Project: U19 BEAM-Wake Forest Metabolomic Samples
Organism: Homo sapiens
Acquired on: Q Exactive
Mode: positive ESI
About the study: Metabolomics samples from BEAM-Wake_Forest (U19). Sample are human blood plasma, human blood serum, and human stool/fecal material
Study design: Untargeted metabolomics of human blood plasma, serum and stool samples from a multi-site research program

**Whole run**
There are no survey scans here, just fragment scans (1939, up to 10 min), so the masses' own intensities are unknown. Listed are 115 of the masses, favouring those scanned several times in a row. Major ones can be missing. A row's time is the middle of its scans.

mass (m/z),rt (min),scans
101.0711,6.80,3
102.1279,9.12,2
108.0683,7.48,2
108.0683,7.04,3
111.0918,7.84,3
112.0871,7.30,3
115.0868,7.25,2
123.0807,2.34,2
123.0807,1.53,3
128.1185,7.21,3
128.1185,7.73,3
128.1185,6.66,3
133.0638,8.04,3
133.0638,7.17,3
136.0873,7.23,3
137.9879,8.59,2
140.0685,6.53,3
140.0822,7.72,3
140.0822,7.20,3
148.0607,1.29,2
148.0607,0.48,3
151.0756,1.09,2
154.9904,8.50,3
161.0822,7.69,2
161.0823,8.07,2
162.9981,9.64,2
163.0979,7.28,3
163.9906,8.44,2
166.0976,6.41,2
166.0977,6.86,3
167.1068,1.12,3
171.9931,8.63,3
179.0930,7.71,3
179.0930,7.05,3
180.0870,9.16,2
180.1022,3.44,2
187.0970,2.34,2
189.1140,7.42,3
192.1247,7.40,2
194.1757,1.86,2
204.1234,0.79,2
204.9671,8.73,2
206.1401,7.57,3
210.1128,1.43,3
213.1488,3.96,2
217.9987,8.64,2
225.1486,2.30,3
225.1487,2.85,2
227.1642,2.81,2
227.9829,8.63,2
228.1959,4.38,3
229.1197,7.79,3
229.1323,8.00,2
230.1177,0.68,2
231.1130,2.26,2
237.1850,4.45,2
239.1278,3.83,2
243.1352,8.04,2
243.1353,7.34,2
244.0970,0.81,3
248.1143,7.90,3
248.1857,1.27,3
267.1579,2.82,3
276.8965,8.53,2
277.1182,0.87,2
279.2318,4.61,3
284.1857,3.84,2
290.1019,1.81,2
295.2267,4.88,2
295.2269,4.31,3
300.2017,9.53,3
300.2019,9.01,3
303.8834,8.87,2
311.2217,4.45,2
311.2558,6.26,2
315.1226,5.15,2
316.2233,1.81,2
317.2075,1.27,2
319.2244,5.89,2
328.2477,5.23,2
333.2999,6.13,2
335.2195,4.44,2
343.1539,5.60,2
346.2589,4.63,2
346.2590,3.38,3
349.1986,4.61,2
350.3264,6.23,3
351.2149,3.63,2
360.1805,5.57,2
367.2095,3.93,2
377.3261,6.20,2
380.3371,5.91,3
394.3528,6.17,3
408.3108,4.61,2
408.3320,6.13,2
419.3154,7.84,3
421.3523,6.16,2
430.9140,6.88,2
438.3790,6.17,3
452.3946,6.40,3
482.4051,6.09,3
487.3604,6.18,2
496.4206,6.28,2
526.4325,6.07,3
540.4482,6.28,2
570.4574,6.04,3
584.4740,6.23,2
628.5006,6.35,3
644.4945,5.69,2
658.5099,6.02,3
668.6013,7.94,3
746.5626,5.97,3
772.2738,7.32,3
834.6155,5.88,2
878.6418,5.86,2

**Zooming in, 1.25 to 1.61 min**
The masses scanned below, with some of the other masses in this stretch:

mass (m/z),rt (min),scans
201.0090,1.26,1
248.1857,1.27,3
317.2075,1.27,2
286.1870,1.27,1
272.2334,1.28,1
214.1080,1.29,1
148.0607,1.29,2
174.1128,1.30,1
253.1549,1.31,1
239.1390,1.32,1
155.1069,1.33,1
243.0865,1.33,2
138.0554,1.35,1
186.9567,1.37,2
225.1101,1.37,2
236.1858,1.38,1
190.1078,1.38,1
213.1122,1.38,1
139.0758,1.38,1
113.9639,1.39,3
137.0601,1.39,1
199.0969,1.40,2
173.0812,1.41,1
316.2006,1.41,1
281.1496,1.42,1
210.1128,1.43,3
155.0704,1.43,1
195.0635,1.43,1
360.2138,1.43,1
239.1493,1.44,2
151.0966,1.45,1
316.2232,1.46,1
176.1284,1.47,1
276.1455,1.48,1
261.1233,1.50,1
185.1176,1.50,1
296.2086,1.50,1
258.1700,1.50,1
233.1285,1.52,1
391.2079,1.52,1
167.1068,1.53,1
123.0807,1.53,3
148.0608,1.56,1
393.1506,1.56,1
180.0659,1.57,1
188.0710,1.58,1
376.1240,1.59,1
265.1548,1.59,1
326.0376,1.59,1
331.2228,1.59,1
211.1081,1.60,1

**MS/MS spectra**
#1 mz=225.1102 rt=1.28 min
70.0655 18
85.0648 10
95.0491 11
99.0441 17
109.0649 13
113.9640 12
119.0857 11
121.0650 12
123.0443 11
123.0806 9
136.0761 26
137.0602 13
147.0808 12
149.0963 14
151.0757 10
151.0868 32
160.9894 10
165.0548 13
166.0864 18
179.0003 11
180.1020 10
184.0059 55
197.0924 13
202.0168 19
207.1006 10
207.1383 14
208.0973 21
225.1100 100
Mass differences fit H2O to 207.1006. Low-mass fragments fit 151.0868 C8H11N2O+, 151.0757 C9H11O2+, 99.0441 C5H7O2+, 95.0491 C6H7O+, 85.0648 C5H9O+, 70.0655 C4H8N+. Commonly read as 70.0655 (proline immonium), though other structures fit.

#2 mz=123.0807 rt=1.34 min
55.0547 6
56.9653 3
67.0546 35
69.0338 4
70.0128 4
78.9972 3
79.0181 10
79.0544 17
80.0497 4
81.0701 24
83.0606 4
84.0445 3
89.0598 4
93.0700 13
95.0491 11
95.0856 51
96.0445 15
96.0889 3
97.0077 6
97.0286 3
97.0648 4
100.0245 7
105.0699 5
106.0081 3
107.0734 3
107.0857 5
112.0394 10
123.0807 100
Ion C8H11O+, likely [M+H]+ of C8H10O; structure open. Estimated probability 0.83.
Peak formulas, by exact mass:
123.0807 C8H11O+ precursor
105.0699 C8H9+
97.0648 C6H9O+
95.0856 C7H11+
95.0491 C6H7O+
93.0700 C7H9+
81.0701 C6H9+
79.0544 C6H7+
79.0181 C5H3O+
69.0338 C4H5O+
67.0546 C5H7+
55.0547 C4H7+

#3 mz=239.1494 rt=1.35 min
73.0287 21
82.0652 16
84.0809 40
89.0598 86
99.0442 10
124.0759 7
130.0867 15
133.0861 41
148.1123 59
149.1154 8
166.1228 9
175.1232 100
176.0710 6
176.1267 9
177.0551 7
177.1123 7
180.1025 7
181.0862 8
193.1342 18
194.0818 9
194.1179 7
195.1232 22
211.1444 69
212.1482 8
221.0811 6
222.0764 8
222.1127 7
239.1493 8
Low-mass fragments fit 166.1228 C10H16NO+, 133.0861 C6H13O3+, 130.0867 C6H12NO2+, 124.0759 C7H10NO+, 89.0598 C4H9O2+, 84.0809 C5H10N+, 82.0652 C5H8N+. Commonly read as 133.0861 (polyethylene glycol unit), 89.0598 (polyethylene glycol unit), 84.0809 (lysine or pipecolate immonium), though other structures fit.

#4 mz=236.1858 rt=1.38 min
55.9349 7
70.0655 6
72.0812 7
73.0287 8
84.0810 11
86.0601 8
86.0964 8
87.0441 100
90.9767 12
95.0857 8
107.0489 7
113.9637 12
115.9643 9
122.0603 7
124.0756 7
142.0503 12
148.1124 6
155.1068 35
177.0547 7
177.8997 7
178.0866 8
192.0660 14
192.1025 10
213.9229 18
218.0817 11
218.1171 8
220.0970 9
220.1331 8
Best ion formula, uncertain: C11H26NO4+. Estimated probability 0.79.
Peak formulas, by exact mass:
155.1068 C9H15O2+
107.0489 C7H7O+
95.0857 C7H11+
87.0441 C4H7O2+
73.0287 C3H5O2+

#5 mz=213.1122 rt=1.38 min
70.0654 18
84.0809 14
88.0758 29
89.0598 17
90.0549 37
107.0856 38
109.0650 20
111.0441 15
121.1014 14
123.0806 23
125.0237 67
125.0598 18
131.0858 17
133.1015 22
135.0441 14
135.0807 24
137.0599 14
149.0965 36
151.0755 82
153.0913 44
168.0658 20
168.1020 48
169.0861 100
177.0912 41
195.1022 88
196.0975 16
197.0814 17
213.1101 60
Mass differences fit H2O to 195.1022, 2 H2O to 177.0912, C2H4O2 to 153.0913, CH2O2 + H2O to 149.0965. Low-mass fragments fit 168.0658 C8H10NO3+, 153.0913 C9H13O2+, 151.0755 C9H11O2+, 149.0965 C10H13O+, 137.0599 C8H9O2+, 135.0807 C9H11O+, 133.1015 C10H13+, 125.0598 C7H9O2+, 125.0237 C6H5O3+, 123.0806 C8H11O+, 121.1014 C9H13+, 111.0441 C6H7O2+, 109.0650 C7H9O+, 107.0856 C8H11+, 90.0549 C3H8NO2+, 89.0598 C4H9O2+, 88.0758 C4H10NO+, 84.0809 C5H10N+, 70.0654 C4H8N+. Commonly read as 89.0598 (polyethylene glycol unit), 70.0654 (proline immonium), though other structures fit.

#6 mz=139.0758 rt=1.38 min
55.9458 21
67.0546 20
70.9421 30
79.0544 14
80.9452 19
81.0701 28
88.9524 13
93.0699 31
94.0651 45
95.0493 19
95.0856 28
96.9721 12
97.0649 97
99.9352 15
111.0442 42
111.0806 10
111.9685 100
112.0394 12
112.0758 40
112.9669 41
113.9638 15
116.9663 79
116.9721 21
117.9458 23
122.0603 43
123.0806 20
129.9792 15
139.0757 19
Best ion formula, uncertain: C8H11O2+. May be an in-source fragment. Much of the strong signal is not assigned to this ion.

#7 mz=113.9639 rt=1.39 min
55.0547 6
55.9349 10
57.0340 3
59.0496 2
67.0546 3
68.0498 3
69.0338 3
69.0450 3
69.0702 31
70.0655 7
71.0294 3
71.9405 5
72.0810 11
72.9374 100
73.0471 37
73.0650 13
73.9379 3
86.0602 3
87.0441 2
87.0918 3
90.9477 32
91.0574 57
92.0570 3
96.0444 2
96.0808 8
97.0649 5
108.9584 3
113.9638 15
Reads as iron adduct ion (FeC2H4NO+). Estimated probability 0.97.

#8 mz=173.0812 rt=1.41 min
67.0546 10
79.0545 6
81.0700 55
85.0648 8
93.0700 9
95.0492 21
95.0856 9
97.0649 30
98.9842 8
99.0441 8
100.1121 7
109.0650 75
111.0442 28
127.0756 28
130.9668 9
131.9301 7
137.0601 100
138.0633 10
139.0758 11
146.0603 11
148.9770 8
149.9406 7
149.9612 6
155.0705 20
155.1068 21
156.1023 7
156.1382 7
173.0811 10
Ion C8H13O4+, likely [M+H]+ of C8H12O4; structure open. Estimated probability 0.81.
Peak formulas, by exact mass:
173.0811 C8H13O4+ precursor
155.0705 C8H11O3+
137.0601 C8H9O2+
127.0756 C7H11O2+
111.0442 C6H7O2+
109.0650 C7H9O+
99.0441 C5H7O2+
97.0649 C6H9O+
95.0856 C7H11+
95.0492 C6H7O+
93.0700 C7H9+
85.0648 C5H9O+
81.0700 C6H9+
79.0545 C6H7+
67.0546 C5H7+

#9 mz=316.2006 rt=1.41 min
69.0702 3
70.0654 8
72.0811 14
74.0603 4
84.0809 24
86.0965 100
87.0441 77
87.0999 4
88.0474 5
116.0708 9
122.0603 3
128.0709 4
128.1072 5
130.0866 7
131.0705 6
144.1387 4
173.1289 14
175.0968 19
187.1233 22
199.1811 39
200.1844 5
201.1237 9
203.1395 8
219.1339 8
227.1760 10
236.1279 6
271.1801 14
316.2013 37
Mass differences fit CH3NO to 271.1801. Low-mass fragments fit 173.1289 C8H17N2O2+, 130.0866 C6H12NO2+, 116.0708 C5H10NO2+, 87.0441 C4H7O2+, 86.0965 C5H12N+, 84.0809 C5H10N+, 72.0811 C4H10N+, 70.0654 C4H8N+. Commonly read as 86.0965 (leucine or isoleucine immonium), 84.0809 (lysine or pipecolate immonium), though other structures fit.

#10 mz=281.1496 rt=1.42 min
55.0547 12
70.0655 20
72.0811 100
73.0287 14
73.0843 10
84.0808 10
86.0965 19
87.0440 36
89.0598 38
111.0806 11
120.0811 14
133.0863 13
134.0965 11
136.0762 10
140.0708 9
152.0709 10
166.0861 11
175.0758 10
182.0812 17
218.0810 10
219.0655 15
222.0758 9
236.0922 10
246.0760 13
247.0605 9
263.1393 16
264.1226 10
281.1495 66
Likely Val-Tyr, CC(C)C(N)C(=O)NC(Cc1ccc(O)cc1)C(=O)O or a close isomer (C14H20N2O4, [M+H]+). Estimated probability 0.73. Class: Carboxylic acids and derivatives.
Peak formulas, by exact mass:
281.1495 C14H21N2O4+ precursor
264.1226 C14H18NO4+
263.1393 C14H19N2O3+
236.0922 C12H14NO4+
222.0758 C11H12NO4+
218.0810 C12H12NO3+
182.0812 C9H12NO3+
175.0758 C11H11O2+
166.0861 C9H12NO2+
152.0709 C8H10NO2+
140.0708 C7H10NO2+
136.0762 C8H10NO+
134.0965 C9H12N+
120.0811 C8H10N+
111.0806 C7H11O+
87.0440 C4H7O2+
86.0965 C5H12N+
84.0808 C5H10N+
73.0287 C3H5O2+
72.0811 C4H10N+
70.0655 C4H8N+
55.0547 C4H7+
Ranked candidates for C14H20N2O4 [M+H]+:
Val-Tyr, CC(C)C(N)C(=O)NC(Cc1ccc(O)cc1)C(=O)O: 35%
none of these: 65%

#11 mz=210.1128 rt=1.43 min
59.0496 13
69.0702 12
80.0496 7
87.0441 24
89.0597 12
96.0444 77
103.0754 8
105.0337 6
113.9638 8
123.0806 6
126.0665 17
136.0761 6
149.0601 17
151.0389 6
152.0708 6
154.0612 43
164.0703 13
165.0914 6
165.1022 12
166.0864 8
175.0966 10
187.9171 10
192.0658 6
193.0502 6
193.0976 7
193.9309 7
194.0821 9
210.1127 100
Ion C11H16NO3+, likely [M+H]+ of C11H15NO3; structure open. Estimated probability 0.80.
Peak formulas, by exact mass:
210.1127 C11H16NO3+ precursor
194.0821 C10H12NO3+
166.0864 C9H12NO2+
165.0914 C10H13O2+
164.0703 C9H10NO2+
152.0708 C8H10NO2+
151.0389 C8H7O3+
149.0601 C9H9O2+
136.0761 C8H10NO+
123.0806 C8H11O+
105.0337 C7H5O+
103.0754 C5H11O2+
96.0444 C5H6NO+
87.0441 C4H7O2+
80.0496 C5H6N+
69.0702 C5H9+
59.0496 C3H7O+

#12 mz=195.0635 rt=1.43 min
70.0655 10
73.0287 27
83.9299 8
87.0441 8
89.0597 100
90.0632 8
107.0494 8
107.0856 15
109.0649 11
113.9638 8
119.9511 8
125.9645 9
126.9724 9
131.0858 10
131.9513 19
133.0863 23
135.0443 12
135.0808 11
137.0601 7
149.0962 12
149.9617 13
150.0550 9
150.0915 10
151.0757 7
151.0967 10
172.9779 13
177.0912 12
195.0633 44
Comes out with scan 8, and the two masses fit one molecule, C8H12O4, as [M+H]+ there and [M+Na]+ here. From this scan alone: Low-mass fragments fit 109.0649 C7H9O+, 107.0856 C8H11+, 107.0494 C7H7O+, 89.0597 C4H9O2+, 87.0441 C4H7O2+, 73.0287 C3H5O2+. Commonly read as 89.0597 (polyethylene glycol unit), though other structures fit.

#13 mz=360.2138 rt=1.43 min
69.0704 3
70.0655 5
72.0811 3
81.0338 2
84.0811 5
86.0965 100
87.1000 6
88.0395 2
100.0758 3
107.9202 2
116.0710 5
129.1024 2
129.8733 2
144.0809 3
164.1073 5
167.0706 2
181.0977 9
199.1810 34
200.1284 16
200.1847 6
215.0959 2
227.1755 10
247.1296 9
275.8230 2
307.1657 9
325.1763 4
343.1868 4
[M+H]+ of C16H29N3O6; a weak lead is Leu-Leu-Asp, CC(C)CC(N)C(=O)NC(CC(C)C)C(=O)NC(CC(=O)O)C(=O)O or something close to it. Estimated probability 0.51.
Peak formulas, by exact mass:
343.1868 C16H27N2O6+
307.1657 C16H23N2O4+
247.1296 C10H19N2O5+
227.1755 C12H23N2O2+
200.1284 C10H18NO3+
199.1810 C11H23N2O+
181.0977 C9H13N2O2+
164.1073 C10H14NO+
116.0710 C5H10NO2+
86.0965 C5H12N+
84.0811 C5H10N+
70.0655 C4H8N+
Ranked candidates for C16H29N3O6 [M+H]+:
Leu-Leu-Asp, CC(C)CC(N)C(=O)NC(CC(C)C)C(=O)NC(CC(=O)O)C(=O)O: 30%
Leu-Ile-Asp, CCC(C)C(NC(=O)C(N)CC(C)C)C(=O)NC(CC(=O)O)C(=O)O: 7%
Ile-Leu-Asp, CCC(C)C(N)C(=O)NC(CC(C)C)C(=O)NC(CC(=O)O)C(=O)O: 5%
Ile-Ile-Asp, CCC(C)C(N)C(=O)NC(C(=O)NC(CC(=O)O)C(=O)O)C(C)CC: 5%
none of these: 53%

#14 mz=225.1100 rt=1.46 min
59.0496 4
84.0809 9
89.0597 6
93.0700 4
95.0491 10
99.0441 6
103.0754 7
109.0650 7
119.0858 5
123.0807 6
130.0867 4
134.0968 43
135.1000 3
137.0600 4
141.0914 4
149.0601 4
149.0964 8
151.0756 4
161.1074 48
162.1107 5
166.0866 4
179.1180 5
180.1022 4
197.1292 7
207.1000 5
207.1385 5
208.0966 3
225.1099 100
Mass differences fit H2O to 207.1000. Low-mass fragments fit 166.0866 C9H12NO2+, 161.1074 C10H13N2+, 151.0756 C9H11O2+, 141.0914 C8H13O2+, 134.0968 C9H12N+, 130.0867 C6H12NO2+, 103.0754 C5H11O2+, 99.0441 C5H7O2+, 89.0597 C4H9O2+, 84.0809 C5H10N+, 59.0496 C3H7O+. Commonly read as 84.0809 (lysine or pipecolate immonium), though other structures fit.

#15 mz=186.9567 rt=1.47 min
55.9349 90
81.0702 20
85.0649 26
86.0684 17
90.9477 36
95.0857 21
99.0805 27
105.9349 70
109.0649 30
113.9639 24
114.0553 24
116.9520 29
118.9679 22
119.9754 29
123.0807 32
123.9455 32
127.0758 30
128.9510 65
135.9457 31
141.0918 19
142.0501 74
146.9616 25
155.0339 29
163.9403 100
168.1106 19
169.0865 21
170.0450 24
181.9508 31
Likely inorganic or metal-containing ion. Estimated probability 0.80.

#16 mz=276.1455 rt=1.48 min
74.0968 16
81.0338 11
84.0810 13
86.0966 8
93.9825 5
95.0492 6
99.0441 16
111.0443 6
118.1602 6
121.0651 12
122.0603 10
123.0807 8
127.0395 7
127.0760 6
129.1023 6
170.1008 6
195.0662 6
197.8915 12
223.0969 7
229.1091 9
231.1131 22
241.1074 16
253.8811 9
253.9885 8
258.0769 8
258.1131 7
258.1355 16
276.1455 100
Mass differences fit H2O to 258.1355. Ranked ion formulas (unconfirmed): C13H18N5O2+, score 0.88. Top candidate: [M+H]+ of C13H17N5O2. If C13H18N5O2+: fragments: 258.1355 C13H16N5O+, 229.1091 C12H13N4O+, 195.0662 C11H7N4+, 129.1023 C6H13N2O+, 127.0760 C7H11O2+, 123.0807 C8H11O+, 122.0603 C7H8NO+, 121.0651 C8H9O+, 111.0443 C6H7O2+, 99.0441 C5H7O2+, 95.0492 C6H7O+, 86.0966 C5H12N+, 84.0810 C5H10N+, 81.0338 C5H5O+, 74.0968 C4H12N+.

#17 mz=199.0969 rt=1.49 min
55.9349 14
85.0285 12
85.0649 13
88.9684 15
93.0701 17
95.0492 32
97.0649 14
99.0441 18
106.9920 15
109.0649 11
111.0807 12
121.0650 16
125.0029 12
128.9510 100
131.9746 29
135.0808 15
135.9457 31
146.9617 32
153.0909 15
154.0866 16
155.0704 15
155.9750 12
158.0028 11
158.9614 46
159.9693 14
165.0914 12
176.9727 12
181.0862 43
Ion formula C10H15O4+; adduct and structure open. This scan alone may not settle the call. Much of the strong signal is not assigned to this ion.

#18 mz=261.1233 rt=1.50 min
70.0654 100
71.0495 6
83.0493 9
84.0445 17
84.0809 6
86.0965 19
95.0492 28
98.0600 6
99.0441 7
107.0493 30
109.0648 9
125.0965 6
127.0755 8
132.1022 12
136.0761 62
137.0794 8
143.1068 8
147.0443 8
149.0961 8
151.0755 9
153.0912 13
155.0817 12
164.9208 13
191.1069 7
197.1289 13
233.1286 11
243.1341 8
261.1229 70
[M+H]+ of C14H16N2O3: cyclo(tyrosyl-prolyl), O=C1NC(Cc2ccc(O)cc2)C(=O)N2CCCC12, or an isomer much like it. Estimated probability 1.00. Class: Carboxylic acids and derivatives.
Peak formulas, by exact mass:
261.1229 C14H17N2O3+ precursor
233.1286 C13H17N2O2+
191.1069 C12H15O2+
155.0817 C7H11N2O2+
153.0912 C9H13O2+
151.0755 C9H11O2+
149.0961 C10H13O+
147.0443 C9H7O2+
136.0761 C8H10NO+
127.0755 C7H11O2+
125.0965 C8H13O+
109.0648 C7H9O+
107.0493 C7H7O+
99.0441 C5H7O2+
98.0600 C5H8NO+
95.0492 C6H7O+
86.0965 C5H12N+
84.0809 C5H10N+
84.0445 C4H6NO+
83.0493 C5H7O+
71.0495 C4H7O+
70.0654 C4H8N+

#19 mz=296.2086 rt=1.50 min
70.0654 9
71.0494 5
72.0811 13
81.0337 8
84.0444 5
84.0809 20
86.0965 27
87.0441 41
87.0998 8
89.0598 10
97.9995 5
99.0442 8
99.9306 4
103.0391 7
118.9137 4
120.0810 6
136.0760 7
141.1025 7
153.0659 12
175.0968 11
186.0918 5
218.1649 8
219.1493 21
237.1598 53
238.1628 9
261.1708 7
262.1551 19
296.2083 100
Mass differences fit H2O + NH3 to 261.1708. Low-mass fragments fit 153.0659 C7H9N2O2+, 141.1025 C7H13N2O+, 120.0810 C8H10N+, 89.0598 C4H9O2+, 87.0441 C4H7O2+, 86.0965 C5H12N+, 84.0809 C5H10N+, 84.0444 C4H6NO+, 81.0337 C5H5O+, 72.0811 C4H10N+, 71.0494 C4H7O+, 70.0654 C4H8N+. Commonly read as 89.0598 (polyethylene glycol unit), 86.0965 (leucine or isoleucine immonium), 84.0809 (lysine or pipecolate immonium), though other structures fit.

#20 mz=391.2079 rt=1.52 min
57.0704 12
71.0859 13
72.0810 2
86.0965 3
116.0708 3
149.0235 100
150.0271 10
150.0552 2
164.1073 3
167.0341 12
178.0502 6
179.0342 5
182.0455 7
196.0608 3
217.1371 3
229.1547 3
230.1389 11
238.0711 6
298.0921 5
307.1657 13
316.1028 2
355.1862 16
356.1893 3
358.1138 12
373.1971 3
Ion C17H31N2O8+, likely [M+H]+ of C17H30N2O8; structure open. Estimated probability 0.92. Class: Carboxylic acids and derivatives. This scan alone may not settle the call.
Peak formulas, by exact mass:
355.1862 C17H27N2O6+
307.1657 C16H23N2O4+
230.1389 C11H20NO4+
182.0455 C8H8NO4+
179.0342 C9H7O4+
178.0502 C9H8NO3+
167.0341 C8H7O4+
149.0235 C8H5O3+
71.0859 C5H11+
57.0704 C4H9+
Ranked candidates for C17H30N2O8 [M+H]+:
CC(C)CC(NCC(=O)C(O)C(O)C(O)CO)C(=O)N1CCCC1C(=O)O (in silico): 13%
none of these: 87%

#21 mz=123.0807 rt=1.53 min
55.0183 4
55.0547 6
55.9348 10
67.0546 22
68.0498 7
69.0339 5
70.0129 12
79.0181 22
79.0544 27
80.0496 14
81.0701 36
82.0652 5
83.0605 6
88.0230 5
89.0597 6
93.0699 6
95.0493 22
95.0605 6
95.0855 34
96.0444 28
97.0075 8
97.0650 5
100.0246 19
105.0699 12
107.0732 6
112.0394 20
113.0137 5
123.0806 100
Ion C8H11O+, likely [M+H]+ of C8H10O; structure open. Estimated probability 0.82.
Peak formulas, by exact mass:
123.0806 C8H11O+ precursor
105.0699 C8H9+
97.0650 C6H9O+
95.0855 C7H11+
95.0493 C6H7O+
93.0699 C7H9+
81.0701 C6H9+
79.0544 C6H7+
79.0181 C5H3O+
69.0339 C4H5O+
67.0546 C5H7+
55.0547 C4H7+
55.0183 C3H3O+

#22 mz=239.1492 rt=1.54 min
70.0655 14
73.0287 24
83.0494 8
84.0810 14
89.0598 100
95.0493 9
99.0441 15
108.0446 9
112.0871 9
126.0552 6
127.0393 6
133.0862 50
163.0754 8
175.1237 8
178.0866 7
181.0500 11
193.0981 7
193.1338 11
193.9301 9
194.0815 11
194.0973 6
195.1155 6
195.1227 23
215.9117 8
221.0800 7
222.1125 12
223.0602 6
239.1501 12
Low-mass fragments fit 133.0862 C6H13O3+, 126.0552 C6H8NO2+, 112.0871 C5H10N3+, 108.0446 C6H6NO+, 89.0598 C4H9O2+, 84.0810 C5H10N+, 70.0655 C4H8N+. Commonly read as 133.0862 (polyethylene glycol unit), 89.0598 (polyethylene glycol unit), though other structures fit.

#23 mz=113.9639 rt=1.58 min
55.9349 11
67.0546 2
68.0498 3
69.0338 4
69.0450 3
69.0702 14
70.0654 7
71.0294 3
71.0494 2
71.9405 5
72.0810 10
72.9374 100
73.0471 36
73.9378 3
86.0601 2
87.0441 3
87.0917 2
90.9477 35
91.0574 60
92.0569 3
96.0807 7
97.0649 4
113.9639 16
Reads as iron adduct ion (FeC2H4NO+). Estimated probability 0.97.

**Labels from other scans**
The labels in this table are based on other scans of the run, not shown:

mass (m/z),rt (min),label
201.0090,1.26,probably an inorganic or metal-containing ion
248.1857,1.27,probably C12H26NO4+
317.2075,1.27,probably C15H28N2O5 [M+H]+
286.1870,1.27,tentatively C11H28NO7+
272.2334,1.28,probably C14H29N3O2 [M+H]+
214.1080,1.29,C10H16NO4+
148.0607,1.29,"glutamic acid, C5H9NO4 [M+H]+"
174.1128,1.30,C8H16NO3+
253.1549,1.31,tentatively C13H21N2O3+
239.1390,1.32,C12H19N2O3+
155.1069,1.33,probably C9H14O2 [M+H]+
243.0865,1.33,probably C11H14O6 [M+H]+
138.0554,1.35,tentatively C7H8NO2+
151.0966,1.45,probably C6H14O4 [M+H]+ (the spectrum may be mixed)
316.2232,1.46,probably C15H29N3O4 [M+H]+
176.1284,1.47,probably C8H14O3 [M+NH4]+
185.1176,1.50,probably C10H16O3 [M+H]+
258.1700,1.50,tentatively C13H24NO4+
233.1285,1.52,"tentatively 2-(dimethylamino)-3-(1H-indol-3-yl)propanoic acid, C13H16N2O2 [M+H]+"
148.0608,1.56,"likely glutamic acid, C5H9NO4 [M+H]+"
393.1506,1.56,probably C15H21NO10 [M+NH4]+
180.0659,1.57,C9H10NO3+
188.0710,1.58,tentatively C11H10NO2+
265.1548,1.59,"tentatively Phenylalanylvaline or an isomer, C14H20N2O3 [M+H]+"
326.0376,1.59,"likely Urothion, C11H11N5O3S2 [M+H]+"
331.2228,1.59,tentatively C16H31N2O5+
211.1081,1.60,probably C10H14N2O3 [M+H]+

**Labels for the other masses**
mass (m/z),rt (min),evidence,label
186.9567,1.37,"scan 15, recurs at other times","probably an inorganic or metal-containing ion (perhaps background, or a peak's tail)"
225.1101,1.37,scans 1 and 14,unassigned
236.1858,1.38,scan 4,tentatively C11H26NO4+
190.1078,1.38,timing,probably [M+NH4]+ of the molecule that gives 173.0812 (C8H12O4)
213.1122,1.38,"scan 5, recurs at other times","unassigned (perhaps background, or a peak's tail)"
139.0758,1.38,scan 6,tentatively C8H11O2+ (the spectrum may be mixed)
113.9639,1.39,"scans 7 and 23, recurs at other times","probably an iron adduct ion (perhaps background, or a peak's tail)"
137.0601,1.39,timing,probably [M+H-2H2O]+ of the molecule that gives 173.0812 (C8H12O4)
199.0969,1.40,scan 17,probably C10H15O4+ (the spectrum may be mixed)
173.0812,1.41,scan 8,probably C8H12O4 [M+H]+
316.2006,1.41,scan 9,unassigned
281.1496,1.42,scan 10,"likely Val-Tyr or an isomer, C14H20N2O4 [M+H]+"
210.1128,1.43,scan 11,probably C11H15NO3 [M+H]+
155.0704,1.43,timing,probably [M+H-H2O]+ of the molecule that gives 173.0812 (C8H12O4)
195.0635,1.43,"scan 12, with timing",probably [M+Na]+ of the molecule that gives 173.0812 (C8H12O4)
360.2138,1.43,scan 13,"tentatively Leu-Leu-Asp or an isomer, C16H29N3O6 [M+H]+"
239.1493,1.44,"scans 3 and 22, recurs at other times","unassigned (perhaps background, or a peak's tail)"
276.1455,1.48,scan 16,unassigned
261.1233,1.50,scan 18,"cyclo(tyrosyl-prolyl) or an isomer, C14H16N2O3 [M+H]+"
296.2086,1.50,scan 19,unassigned
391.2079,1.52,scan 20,probably C17H30N2O8 [M+H]+
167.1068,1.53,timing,probably [M+H-H2O]+ of the molecule that gives 185.1176 (C10H16O3)
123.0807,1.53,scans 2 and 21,probably C8H10O [M+H]+
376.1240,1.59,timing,probably [M+H]+ of the molecule that gives 393.1506 (C15H21NO10)

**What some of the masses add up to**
- At 1.41 min, 5 masses probably come from one molecule, C8H12O4: 173.0812 [M+H]+, 195.0635 [M+Na]+, 190.1078 [M+NH4]+, 155.0704 [M+H-H2O]+ and 137.0601 [M+H-2H2O]+.
- At 1.50 min, 2 masses probably come from one molecule, C10H16O3: 185.1176 [M+H]+ and 167.1068 [M+H-H2O]+.
- At 1.56 min, 2 masses probably come from one molecule, C15H21NO10: 393.1506 [M+NH4]+ and 376.1240 [M+H]+.